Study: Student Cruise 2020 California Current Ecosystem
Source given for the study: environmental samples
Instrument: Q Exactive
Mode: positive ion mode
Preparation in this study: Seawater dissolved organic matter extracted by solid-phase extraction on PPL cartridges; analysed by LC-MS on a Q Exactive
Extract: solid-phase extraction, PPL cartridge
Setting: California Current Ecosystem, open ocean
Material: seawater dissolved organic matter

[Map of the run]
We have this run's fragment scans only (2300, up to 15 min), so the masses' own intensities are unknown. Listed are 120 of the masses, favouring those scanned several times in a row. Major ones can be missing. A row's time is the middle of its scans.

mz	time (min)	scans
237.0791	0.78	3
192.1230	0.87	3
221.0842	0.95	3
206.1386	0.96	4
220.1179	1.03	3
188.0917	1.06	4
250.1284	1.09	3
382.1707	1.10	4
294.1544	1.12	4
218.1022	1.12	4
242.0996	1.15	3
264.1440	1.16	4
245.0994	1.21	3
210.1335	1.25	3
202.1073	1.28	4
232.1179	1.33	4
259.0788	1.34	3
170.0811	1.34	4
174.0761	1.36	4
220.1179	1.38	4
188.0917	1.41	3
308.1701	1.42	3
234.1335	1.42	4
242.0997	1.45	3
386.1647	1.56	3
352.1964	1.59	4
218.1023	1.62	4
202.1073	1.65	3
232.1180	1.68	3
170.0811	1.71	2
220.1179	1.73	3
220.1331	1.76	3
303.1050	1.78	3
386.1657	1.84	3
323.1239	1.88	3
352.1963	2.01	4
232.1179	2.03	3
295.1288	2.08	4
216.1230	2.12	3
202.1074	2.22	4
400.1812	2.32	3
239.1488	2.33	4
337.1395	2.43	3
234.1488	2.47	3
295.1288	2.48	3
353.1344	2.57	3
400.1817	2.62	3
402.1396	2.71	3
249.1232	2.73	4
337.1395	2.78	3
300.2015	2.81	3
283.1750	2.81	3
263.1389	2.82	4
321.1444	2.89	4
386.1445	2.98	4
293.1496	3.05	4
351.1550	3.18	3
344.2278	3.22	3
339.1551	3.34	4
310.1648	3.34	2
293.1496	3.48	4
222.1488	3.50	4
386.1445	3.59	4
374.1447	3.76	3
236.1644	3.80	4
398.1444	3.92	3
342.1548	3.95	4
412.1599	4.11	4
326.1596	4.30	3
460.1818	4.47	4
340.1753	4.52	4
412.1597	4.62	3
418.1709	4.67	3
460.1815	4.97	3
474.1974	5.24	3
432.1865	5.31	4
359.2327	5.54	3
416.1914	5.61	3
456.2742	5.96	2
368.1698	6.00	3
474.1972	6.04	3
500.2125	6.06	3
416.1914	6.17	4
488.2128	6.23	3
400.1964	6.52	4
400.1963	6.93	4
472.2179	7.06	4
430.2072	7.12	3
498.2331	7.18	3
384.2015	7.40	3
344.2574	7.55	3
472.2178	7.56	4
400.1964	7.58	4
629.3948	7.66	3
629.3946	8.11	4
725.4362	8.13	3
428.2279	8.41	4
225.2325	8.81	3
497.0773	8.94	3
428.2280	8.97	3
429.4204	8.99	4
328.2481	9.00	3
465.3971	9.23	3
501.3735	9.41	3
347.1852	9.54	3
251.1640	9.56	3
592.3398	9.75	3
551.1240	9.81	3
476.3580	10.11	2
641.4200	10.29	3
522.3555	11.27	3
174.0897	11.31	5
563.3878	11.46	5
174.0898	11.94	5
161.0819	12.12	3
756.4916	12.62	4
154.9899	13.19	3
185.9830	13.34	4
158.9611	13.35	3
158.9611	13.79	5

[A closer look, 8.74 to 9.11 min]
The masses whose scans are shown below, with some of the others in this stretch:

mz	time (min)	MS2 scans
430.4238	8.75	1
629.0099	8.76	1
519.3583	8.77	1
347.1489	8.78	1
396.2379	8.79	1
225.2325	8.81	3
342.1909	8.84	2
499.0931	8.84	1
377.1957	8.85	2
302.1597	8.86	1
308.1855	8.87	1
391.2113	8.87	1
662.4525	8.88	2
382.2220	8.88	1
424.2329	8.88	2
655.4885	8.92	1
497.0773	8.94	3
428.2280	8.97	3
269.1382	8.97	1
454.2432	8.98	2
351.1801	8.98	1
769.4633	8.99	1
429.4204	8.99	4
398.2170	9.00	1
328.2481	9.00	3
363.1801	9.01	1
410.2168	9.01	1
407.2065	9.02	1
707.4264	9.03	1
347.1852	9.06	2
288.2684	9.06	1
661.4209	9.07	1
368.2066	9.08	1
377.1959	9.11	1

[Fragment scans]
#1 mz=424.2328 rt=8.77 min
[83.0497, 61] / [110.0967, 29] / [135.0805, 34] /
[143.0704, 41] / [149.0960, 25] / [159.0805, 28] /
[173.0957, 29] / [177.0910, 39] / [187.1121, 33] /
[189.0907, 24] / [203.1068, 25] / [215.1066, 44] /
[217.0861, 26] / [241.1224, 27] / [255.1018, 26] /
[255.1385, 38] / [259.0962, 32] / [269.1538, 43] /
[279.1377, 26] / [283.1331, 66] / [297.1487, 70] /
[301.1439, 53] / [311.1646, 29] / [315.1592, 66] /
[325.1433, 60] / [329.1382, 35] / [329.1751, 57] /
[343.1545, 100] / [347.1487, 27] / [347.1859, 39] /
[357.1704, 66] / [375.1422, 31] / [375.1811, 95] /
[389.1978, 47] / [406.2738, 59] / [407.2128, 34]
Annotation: Composition C22H34NO7+; not identified further.
Assigned peaks:
m/z 83.0497 C5H7O+
m/z 135.0805 C9H11O+
m/z 143.0704 C7H11O3+
m/z 149.0960 C10H13O+
m/z 159.0805 C11H11O+
m/z 173.0957 C12H13O+
m/z 177.0910 C11H13O2+
m/z 187.1121 C13H15O+
m/z 189.0907 C12H13O2+
m/z 203.1068 C13H15O2+
m/z 215.1066 C14H15O2+
m/z 217.0861 C13H13O3+
m/z 279.1377 C19H19O2+
m/z 297.1487 C19H21O3+
m/z 311.1646 C20H23O3+
m/z 315.1592 C19H23O4+
m/z 325.1433 C20H21O4+
m/z 329.1382 C19H21O5+
m/z 329.1751 C20H25O4+
m/z 343.1545 C20H23O5+
m/z 347.1487 C19H23O6+
m/z 347.1859 C20H27O5+ (loss of C2H7NO2)
m/z 357.1704 C21H25O5+
m/z 375.1811 C21H27O6+
m/z 389.1978 C22H29O6+ (loss of H2O + NH3)

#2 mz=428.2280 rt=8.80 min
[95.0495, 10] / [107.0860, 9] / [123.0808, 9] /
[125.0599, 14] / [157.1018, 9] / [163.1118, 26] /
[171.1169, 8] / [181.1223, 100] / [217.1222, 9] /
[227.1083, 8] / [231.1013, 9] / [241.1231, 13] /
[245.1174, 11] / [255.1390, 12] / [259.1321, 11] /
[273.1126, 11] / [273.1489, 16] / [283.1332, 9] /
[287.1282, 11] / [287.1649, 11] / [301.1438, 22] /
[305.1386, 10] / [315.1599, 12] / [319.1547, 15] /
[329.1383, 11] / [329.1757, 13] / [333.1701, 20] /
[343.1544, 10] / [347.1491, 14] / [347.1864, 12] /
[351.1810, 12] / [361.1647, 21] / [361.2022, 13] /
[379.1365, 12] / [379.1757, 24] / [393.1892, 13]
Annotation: Likely formula C21H30O8 ([M+NH4]+, ion C21H34NO8+).
Assigned peaks:
m/z 95.0495 C6H7O+
m/z 107.0860 C8H11+
m/z 123.0808 C8H11O+
m/z 125.0599 C7H9O2+
m/z 157.1018 C12H13+
m/z 163.1118 C11H15O+
m/z 171.1169 C13H15+
m/z 181.1223 C11H17O2+
m/z 217.1222 C14H17O2+
m/z 231.1013 C14H15O3+
m/z 283.1332 C18H19O3+
m/z 287.1649 C18H23O3+
m/z 301.1438 C18H21O4+
m/z 315.1599 C19H23O4+
m/z 319.1547 C18H23O5+
m/z 329.1383 C19H21O5+
m/z 329.1757 C20H25O4+
m/z 333.1701 C19H25O5+
m/z 343.1544 C20H23O5+
m/z 347.1491 C19H23O6+
m/z 347.1864 C20H27O5+
m/z 351.1810 C19H27O6+ (loss of C2H7NO2)
m/z 361.1647 C20H25O6+
m/z 379.1757 C20H27O7+

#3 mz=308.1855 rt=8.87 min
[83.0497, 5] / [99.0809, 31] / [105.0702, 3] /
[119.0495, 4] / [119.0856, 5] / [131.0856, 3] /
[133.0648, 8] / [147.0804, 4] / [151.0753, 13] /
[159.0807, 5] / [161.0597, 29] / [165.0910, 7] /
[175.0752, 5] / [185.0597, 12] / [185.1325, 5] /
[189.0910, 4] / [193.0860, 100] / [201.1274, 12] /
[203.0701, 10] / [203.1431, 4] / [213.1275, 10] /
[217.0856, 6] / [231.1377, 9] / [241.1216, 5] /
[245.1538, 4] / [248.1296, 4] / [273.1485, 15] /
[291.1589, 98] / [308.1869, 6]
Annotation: Likely formula C17H22O4 ([M+NH4]+, ion C17H26NO4+).
Assigned peaks:
m/z 83.0497 C5H7O+
m/z 99.0809 C6H11O+
m/z 119.0856 C9H11+
m/z 133.0648 C9H9O+
m/z 147.0804 C10H11O+
m/z 151.0753 C9H11O2+
m/z 159.0807 C11H11O+
m/z 161.0597 C10H9O2+
m/z 165.0910 C10H13O2+
m/z 175.0752 C11H11O2+
m/z 185.1325 C14H17+
m/z 189.0910 C12H13O2+
m/z 193.0860 C11H13O3+
m/z 201.1274 C14H17O+
m/z 203.1431 C14H19O+
m/z 213.1275 C15H17O+
m/z 231.1377 C15H19O2+ (loss of C2H7NO2)
m/z 248.1296 C14H18NO3+ (loss of C3H8O)
m/z 273.1485 C17H21O3+ (loss of H2O + NH3)
m/z 291.1589 C17H23O4+ (loss of NH3)
m/z 308.1869 C17H26NO4+ (precursor)

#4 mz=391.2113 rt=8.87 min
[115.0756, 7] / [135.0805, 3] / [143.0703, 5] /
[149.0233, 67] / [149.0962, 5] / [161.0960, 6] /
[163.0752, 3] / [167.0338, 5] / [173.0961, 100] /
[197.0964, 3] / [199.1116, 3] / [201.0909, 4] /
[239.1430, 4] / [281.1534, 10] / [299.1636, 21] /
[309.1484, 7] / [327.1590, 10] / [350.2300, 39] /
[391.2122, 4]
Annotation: Likely formula C22H30O6 ([M+H]+, ion C22H31O6+).
Assigned peaks:
m/z 115.0756 C6H11O2+
m/z 143.0703 C7H11O3+
m/z 149.0233 C8H5O3+
m/z 149.0962 C10H13O+
m/z 161.0960 C11H13O+
m/z 167.0338 C8H7O4+
m/z 173.0961 C12H13O+
m/z 201.0909 C13H13O2+
m/z 281.1534 C19H21O2+
m/z 309.1484 C20H21O3+
m/z 327.1590 C20H23O4+
m/z 391.2122 C22H31O6+ (precursor)

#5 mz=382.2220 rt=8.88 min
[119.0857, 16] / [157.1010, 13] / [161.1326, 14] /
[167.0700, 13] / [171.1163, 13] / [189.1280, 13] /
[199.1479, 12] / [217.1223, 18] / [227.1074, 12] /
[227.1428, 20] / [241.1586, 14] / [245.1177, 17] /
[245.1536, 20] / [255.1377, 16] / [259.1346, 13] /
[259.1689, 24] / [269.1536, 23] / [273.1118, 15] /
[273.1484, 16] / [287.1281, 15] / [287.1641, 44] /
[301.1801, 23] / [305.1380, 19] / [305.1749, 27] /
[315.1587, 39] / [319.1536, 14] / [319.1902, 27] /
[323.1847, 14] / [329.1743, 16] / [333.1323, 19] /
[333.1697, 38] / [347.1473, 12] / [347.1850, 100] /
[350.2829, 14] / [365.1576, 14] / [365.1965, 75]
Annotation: Likely formula C20H28O6 ([M+NH4]+, ion C20H32NO6+).
Assigned peaks:
m/z 119.0857 C9H11+
m/z 157.1010 C12H13+
m/z 161.1326 C12H17+
m/z 167.0700 C9H11O3+
m/z 171.1163 C13H15+
m/z 189.1280 C13H17O+
m/z 199.1479 C15H19+
m/z 217.1223 C14H17O2+
m/z 241.1586 C17H21O+
m/z 245.1536 C16H21O2+
m/z 255.1377 C17H19O2+
m/z 269.1536 C18H21O2+
m/z 273.1484 C17H21O3+
m/z 287.1281 C17H19O4+
m/z 287.1641 C18H23O3+
m/z 301.1801 C19H25O3+
m/z 305.1749 C18H25O4+ (loss of C2H7NO2)
m/z 319.1902 C19H27O4+ (loss of CH5NO2)
m/z 333.1697 C19H25O5+
m/z 347.1850 C20H27O5+ (loss of H2O + NH3)
m/z 365.1965 C20H29O6+ (loss of NH3)

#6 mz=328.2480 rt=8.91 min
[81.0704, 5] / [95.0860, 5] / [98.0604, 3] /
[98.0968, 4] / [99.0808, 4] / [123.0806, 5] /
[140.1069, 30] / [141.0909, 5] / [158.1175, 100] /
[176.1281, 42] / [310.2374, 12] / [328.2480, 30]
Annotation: C18H33NO4, [M+H]+: CC(C)CC1NC(=O)CCCCCCCC(C)OC(=O)CC1O or an isomer (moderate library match).
Assigned peaks:
m/z 123.0806 C8H11O+
m/z 140.1069 C8H14NO+
m/z 158.1175 C8H16NO2+
m/z 176.1281 C8H18NO3+
m/z 310.2374 C18H32NO3+ (loss of H2O)
m/z 328.2480 C18H34NO4+ (precursor)

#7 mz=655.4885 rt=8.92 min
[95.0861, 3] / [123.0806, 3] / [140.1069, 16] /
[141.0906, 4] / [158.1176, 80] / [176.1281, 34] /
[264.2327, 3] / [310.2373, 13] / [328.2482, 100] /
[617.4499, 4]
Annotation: Composition C36H67N2O8+; not identified further.
Assigned peaks:
m/z 140.1069 C8H14NO+
m/z 158.1176 C8H16NO2+
m/z 176.1281 C8H18NO3+
m/z 328.2482 C18H34NO4+

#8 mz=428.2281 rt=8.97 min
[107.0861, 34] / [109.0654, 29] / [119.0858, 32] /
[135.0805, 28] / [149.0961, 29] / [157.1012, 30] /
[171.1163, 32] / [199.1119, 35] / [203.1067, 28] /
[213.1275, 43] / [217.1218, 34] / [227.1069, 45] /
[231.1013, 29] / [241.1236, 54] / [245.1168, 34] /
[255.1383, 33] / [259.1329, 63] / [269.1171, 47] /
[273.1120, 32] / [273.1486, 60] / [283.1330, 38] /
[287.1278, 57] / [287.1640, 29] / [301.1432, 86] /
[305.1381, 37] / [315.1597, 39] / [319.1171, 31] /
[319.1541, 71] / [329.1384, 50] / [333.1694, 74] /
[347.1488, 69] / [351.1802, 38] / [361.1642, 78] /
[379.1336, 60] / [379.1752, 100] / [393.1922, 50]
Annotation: Likely formula C21H30O8 ([M+NH4]+, ion C21H34NO8+).
Assigned peaks:
m/z 107.0861 C8H11+
m/z 109.0654 C7H9O+
m/z 119.0858 C9H11+
m/z 135.0805 C9H11O+
m/z 149.0961 C10H13O+
m/z 157.1012 C12H13+
m/z 171.1163 C13H15+
m/z 199.1119 C14H15O+
m/z 203.1067 C13H15O2+
m/z 213.1275 C15H17O+
m/z 227.1069 C15H15O2+
m/z 231.1013 C14H15O3+
m/z 283.1330 C18H19O3+
m/z 287.1640 C18H23O3+
m/z 301.1432 C18H21O4+
m/z 315.1597 C19H23O4+
m/z 319.1541 C18H23O5+
m/z 329.1384 C19H21O5+
m/z 333.1694 C19H25O5+
m/z 347.1488 C19H23O6+
m/z 351.1802 C19H27O6+ (loss of C2H7NO2)
m/z 379.1752 C20H27O7+
m/z 393.1922 C21H29O7+ (loss of H2O + NH3)

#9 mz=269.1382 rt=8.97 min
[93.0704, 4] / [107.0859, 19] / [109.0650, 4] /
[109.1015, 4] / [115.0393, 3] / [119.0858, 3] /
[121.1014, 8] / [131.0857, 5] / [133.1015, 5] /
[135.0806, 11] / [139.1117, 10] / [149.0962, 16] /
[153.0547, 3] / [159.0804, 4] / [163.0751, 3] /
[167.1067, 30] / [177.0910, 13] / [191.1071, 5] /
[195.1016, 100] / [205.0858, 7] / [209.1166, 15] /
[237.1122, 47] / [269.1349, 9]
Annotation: Likely formula C14H20O5 ([M+H]+, ion C14H21O5+).
Assigned peaks:
m/z 107.0859 C8H11+
m/z 109.1015 C8H13+
m/z 121.1014 C9H13+
m/z 131.0857 C10H11+
m/z 133.1015 C10H13+
m/z 135.0806 C9H11O+
m/z 139.1117 C9H15O+
m/z 149.0962 C10H13O+
m/z 159.0804 C11H11O+
m/z 167.1067 C10H15O2+
m/z 177.0910 C11H13O2+ (loss of C3H8O3)
m/z 191.1071 C12H15O2+ (loss of C2H6O3)
m/z 195.1016 C11H15O3+ (loss of C3H6O2)
m/z 205.0858 C12H13O3+
m/z 237.1122 C13H17O4+ (loss of CH4O)

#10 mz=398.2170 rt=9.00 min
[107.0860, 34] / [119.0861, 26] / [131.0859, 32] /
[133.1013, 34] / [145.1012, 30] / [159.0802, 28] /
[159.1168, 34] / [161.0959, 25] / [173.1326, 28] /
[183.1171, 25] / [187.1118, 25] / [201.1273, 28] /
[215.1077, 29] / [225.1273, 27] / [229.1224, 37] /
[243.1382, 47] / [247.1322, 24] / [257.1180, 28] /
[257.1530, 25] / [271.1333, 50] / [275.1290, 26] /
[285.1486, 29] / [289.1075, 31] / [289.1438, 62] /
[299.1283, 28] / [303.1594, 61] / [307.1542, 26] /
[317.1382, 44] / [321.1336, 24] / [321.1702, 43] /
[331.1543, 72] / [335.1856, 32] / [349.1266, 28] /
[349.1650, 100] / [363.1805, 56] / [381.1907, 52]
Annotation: Likely formula C20H28O7 ([M+NH4]+, ion C20H32NO7+).
Assigned peaks:
m/z 107.0860 C8H11+
m/z 119.0861 C9H11+
m/z 131.0859 C10H11+
m/z 133.1013 C10H13+
m/z 145.1012 C11H13+
m/z 159.0802 C11H11O+
m/z 159.1168 C12H15+
m/z 161.0959 C11H13O+
m/z 173.1326 C13H17+
m/z 183.1171 C14H15+
m/z 187.1118 C13H15O+
m/z 201.1273 C14H17O+
m/z 215.1077 C14H15O2+
m/z 271.1333 C17H19O3+
m/z 285.1486 C18H21O3+
m/z 289.1438 C17H21O4+
m/z 299.1283 C18H19O4+
m/z 303.1594 C18H23O4+
m/z 307.1542 C17H23O5+ (loss of C3H9NO2)
m/z 317.1382 C18H21O5+
m/z 321.1336 C17H21O6+
m/z 321.1702 C18H25O5+ (loss of C2H7NO2)
m/z 331.1543 C19H23O5+
m/z 335.1856 C19H27O5+ (loss of CH5NO2)
m/z 349.1650 C19H25O6+
m/z 363.1805 C20H27O6+ (loss of H2O + NH3)
m/z 381.1907 C20H29O7+ (loss of NH3)

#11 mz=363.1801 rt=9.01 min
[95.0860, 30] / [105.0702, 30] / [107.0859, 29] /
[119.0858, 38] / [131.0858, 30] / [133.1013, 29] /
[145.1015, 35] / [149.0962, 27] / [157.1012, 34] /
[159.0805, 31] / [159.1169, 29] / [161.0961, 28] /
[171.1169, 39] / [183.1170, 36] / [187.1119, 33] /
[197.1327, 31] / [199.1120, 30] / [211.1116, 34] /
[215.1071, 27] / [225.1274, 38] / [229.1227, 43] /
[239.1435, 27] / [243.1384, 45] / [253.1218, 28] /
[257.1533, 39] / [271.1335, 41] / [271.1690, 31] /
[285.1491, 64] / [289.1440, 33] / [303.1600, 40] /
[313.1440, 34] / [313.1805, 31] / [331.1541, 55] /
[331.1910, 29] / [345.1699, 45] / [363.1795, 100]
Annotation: Appears at about the same time as scan 10, and the two masses fit one molecule, C20H28O7, as [M+NH4]+ there and [M+H-H2O]+ here. That would make the ion C20H27O6+.
Assigned peaks:
m/z 95.0860 C7H11+
m/z 105.0702 C8H9+
m/z 107.0859 C8H11+
m/z 119.0858 C9H11+
m/z 131.0858 C10H11+
m/z 133.1013 C10H13+
m/z 145.1015 C11H13+
m/z 149.0962 C10H13O+
m/z 157.1012 C12H13+
m/z 159.0805 C11H11O+
m/z 159.1169 C12H15+
m/z 161.0961 C11H13O+
m/z 171.1169 C13H15+
m/z 183.1170 C14H15+
m/z 187.1119 C13H15O+
m/z 197.1327 C15H17+
m/z 199.1120 C14H15O+
m/z 211.1116 C15H15O+
m/z 215.1071 C14H15O2+
m/z 225.1274 C16H17O+
m/z 229.1227 C15H17O2+
m/z 239.1435 C17H19O+
m/z 243.1384 C16H19O2+
m/z 257.1533 C17H21O2+
m/z 271.1335 C17H19O3+ (loss of C3H8O3)
m/z 271.1690 C18H23O2+ (loss of C2H4O4)
m/z 285.1491 C18H21O3+ (loss of C2H6O3)
m/z 289.1440 C17H21O4+ (loss of C3H6O2)
m/z 303.1600 C18H23O4+ (loss of C2H4O2)
m/z 313.1440 C19H21O4+
m/z 331.1541 C19H23O5+ (loss of CH4O)
m/z 345.1699 C20H25O5+ (loss of H2O)
m/z 363.1795 C20H27O6+ (precursor)

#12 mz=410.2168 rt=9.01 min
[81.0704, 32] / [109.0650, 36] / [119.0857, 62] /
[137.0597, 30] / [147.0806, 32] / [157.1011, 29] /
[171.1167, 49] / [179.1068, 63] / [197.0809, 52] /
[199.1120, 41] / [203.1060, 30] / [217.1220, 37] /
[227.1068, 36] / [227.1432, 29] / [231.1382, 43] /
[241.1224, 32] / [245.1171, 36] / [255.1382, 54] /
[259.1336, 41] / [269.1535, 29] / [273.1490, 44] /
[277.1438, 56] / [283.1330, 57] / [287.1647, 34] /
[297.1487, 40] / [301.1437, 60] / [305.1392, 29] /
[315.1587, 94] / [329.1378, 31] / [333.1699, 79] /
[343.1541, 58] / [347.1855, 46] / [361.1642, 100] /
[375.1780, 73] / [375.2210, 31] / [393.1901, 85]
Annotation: Likely formula C21H28O7 ([M+NH4]+, ion C21H32NO7+).
Assigned peaks:
m/z 81.0704 C6H9+
m/z 109.0650 C7H9O+
m/z 119.0857 C9H11+
m/z 137.0597 C8H9O2+
m/z 147.0806 C10H11O+
m/z 157.1011 C12H13+
m/z 171.1167 C13H15+
m/z 179.1068 C11H15O2+
m/z 197.0809 C10H13O4+
m/z 199.1120 C14H15O+
m/z 217.1220 C14H17O2+
m/z 227.1432 C16H19O+
m/z 231.1382 C15H19O2+
m/z 245.1171 C15H17O3+
m/z 259.1336 C16H19O3+
m/z 269.1535 C18H21O2+
m/z 273.1490 C17H21O3+
m/z 277.1438 C16H21O4+
m/z 283.1330 C18H19O3+
m/z 287.1647 C18H23O3+
m/z 297.1487 C19H21O3+
m/z 301.1437 C18H21O4+
m/z 305.1392 C17H21O5+
m/z 333.1699 C19H25O5+ (loss of C2H7NO2)
m/z 343.1541 C20H23O5+
m/z 347.1855 C20H27O5+ (loss of CH5NO2)
m/z 361.1642 C20H25O6+

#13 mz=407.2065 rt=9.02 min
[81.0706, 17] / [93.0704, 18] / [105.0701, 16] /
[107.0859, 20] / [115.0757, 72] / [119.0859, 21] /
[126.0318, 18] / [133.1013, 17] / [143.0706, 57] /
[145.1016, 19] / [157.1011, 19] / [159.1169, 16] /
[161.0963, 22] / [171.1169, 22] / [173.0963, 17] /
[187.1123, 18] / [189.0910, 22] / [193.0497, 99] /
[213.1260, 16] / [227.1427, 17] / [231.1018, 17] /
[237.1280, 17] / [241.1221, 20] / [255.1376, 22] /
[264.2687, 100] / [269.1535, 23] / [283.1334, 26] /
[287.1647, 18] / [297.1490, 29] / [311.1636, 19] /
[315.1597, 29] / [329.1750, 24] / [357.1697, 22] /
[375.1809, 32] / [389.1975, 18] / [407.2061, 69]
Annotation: Likely formula C22H30O7 ([M+H]+, ion C22H31O7+).
Assigned peaks:
m/z 81.0706 C6H9+
m/z 93.0704 C7H9+
m/z 105.0701 C8H9+
m/z 107.0859 C8H11+
m/z 115.0757 C6H11O2+
m/z 119.0859 C9H11+
m/z 126.0318 C6H6O3+•
m/z 133.1013 C10H13+
m/z 143.0706 C7H11O3+
m/z 145.1016 C11H13+
m/z 157.1011 C12H13+
m/z 159.1169 C12H15+
m/z 161.0963 C11H13O+
m/z 171.1169 C13H15+
m/z 173.0963 C12H13O+
m/z 187.1123 C13H15O+
m/z 189.0910 C12H13O2+
m/z 193.0497 C10H9O4+
m/z 227.1427 C16H19O+
m/z 231.1018 C14H15O3+
m/z 241.1221 C16H17O2+
m/z 255.1376 C17H19O2+
m/z 269.1535 C18H21O2+
m/z 287.1647 C18H23O3+
m/z 297.1490 C19H21O3+
m/z 315.1597 C19H23O4+ (loss of C3H8O3)
m/z 329.1750 C20H25O4+ (loss of C2H6O3)
m/z 357.1697 C21H25O5+
m/z 375.1809 C21H27O6+ (loss of CH4O)
m/z 389.1975 C22H29O6+ (loss of H2O)
m/z 407.2061 C22H31O7+ (precursor)

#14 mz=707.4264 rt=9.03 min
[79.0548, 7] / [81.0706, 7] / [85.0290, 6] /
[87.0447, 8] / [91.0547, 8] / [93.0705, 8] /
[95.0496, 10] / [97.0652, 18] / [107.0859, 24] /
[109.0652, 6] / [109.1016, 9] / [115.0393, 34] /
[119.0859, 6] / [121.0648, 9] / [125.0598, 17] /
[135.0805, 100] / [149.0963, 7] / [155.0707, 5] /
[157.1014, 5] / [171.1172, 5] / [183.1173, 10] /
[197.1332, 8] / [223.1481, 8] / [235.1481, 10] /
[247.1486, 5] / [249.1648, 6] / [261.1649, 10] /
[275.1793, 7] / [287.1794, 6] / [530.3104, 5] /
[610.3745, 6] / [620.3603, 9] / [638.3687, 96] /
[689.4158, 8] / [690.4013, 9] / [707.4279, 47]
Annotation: Formula candidates: C41H59N2O8+ 0.63. Top candidate: [M+H]+ of C41H58N2O8. If C41H59N2O8+: assigned product ions: 690.4013 C41H56NO8+, 689.4158 C41H57N2O7+, 638.3687 C37H52NO8+, 620.3603 C37H50NO7+, 610.3745 C36H52NO7+, 287.1794 C22H23+, 275.1793 C21H23+, 261.1649 C20H21+, 249.1648 C19H21+, 247.1486 C19H19+, 235.1481 C18H19+, 223.1481 C17H19+, 197.1332 C15H17+, 183.1173 C14H15+, 171.1172 C13H15+, 157.1014 C12H13+, 155.0707 C8H11O3+, 149.0963 C10H13O+, 135.0805 C9H11O+, 125.0598 C7H9O2+, 121.0648 C8H9O+, 119.0859 C9H11+, 115.0393 C5H7O3+, 109.1016 C8H13+, 109.0652 C7H9O+, 107.0859 C8H11+, 97.0652 C6H9O+, 95.0496 C6H7O+, 93.0705 C7H9+, 91.0547 C7H7+, 87.0447 C4H7O2+, 85.0290 C4H5O2+, 81.0706 C6H9+, 79.0548 C6H7+.

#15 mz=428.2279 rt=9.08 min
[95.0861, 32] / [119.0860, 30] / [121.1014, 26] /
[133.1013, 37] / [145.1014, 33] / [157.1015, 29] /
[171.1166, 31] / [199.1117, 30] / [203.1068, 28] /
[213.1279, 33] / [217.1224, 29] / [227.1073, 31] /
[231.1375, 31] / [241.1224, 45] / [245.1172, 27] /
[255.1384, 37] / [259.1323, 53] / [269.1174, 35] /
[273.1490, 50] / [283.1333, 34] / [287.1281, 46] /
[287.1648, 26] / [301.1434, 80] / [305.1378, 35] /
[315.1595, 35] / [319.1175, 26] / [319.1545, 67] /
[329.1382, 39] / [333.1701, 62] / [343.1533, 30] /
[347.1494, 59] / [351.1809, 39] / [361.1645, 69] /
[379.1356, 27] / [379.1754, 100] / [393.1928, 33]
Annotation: Likely formula C21H30O8 ([M+NH4]+, ion C21H34NO8+).
Assigned peaks:
m/z 95.0861 C7H11+
m/z 119.0860 C9H11+
m/z 121.1014 C9H13+
m/z 133.1013 C10H13+
m/z 145.1014 C11H13+
m/z 157.1015 C12H13+
m/z 171.1166 C13H15+
m/z 199.1117 C14H15O+
m/z 203.1068 C13H15O2+
m/z 213.1279 C15H17O+
m/z 217.1224 C14H17O2+
m/z 227.1073 C15H15O2+
m/z 283.1333 C18H19O3+
m/z 287.1648 C18H23O3+
m/z 301.1434 C18H21O4+
m/z 315.1595 C19H23O4+
m/z 319.1545 C18H23O5+
m/z 329.1382 C19H21O5+
m/z 333.1701 C19H25O5+
m/z 347.1494 C19H23O6+
m/z 351.1809 C19H27O6+ (loss of C2H7NO2)
m/z 361.1645 C20H25O6+
m/z 379.1754 C20H27O7+
m/z 393.1928 C21H29O7+ (loss of H2O + NH3)

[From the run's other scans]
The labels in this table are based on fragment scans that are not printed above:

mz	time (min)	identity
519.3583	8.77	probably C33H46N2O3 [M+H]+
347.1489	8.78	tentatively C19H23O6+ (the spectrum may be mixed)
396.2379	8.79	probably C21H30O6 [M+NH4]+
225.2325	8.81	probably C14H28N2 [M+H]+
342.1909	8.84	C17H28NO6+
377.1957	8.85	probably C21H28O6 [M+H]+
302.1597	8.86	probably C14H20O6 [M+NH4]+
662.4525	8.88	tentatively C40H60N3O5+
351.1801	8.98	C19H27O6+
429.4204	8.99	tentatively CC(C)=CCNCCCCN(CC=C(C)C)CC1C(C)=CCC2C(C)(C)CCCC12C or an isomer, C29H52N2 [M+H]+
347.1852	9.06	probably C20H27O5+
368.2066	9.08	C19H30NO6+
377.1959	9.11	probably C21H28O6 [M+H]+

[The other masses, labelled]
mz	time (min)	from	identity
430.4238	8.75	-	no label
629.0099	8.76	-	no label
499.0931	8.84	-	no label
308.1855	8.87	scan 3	probably C17H22O4 [M+NH4]+
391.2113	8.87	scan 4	probably C22H30O6 [M+H]+
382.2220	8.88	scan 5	probably C20H28O6 [M+NH4]+
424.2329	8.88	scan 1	C22H34NO7+
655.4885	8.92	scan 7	C36H67N2O8+
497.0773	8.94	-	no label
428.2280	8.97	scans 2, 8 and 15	probably C21H30O8 [M+NH4]+
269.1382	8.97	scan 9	probably C14H20O5 [M+H]+
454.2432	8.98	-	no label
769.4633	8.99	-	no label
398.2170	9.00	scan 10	probably C20H28O7 [M+NH4]+
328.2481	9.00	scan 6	tentatively CC(C)CC1NC(=O)CCCCCCCC(C)OC(=O)CC1O or an isomer, C18H33NO4 [M+H]+
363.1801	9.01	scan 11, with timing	probably [M+H-H2O]+ of the molecule that gives 398.2170 (C20H28O7)
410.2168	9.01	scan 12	probably C21H28O7 [M+NH4]+
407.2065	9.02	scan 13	probably C22H30O7 [M+H]+
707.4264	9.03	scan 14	no label
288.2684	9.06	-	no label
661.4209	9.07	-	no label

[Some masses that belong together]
- At 9.00 min, 2 masses probably come from one molecule, C20H28O7: 398.2170 [M+NH4]+ and 363.1801 [M+H-H2O]+.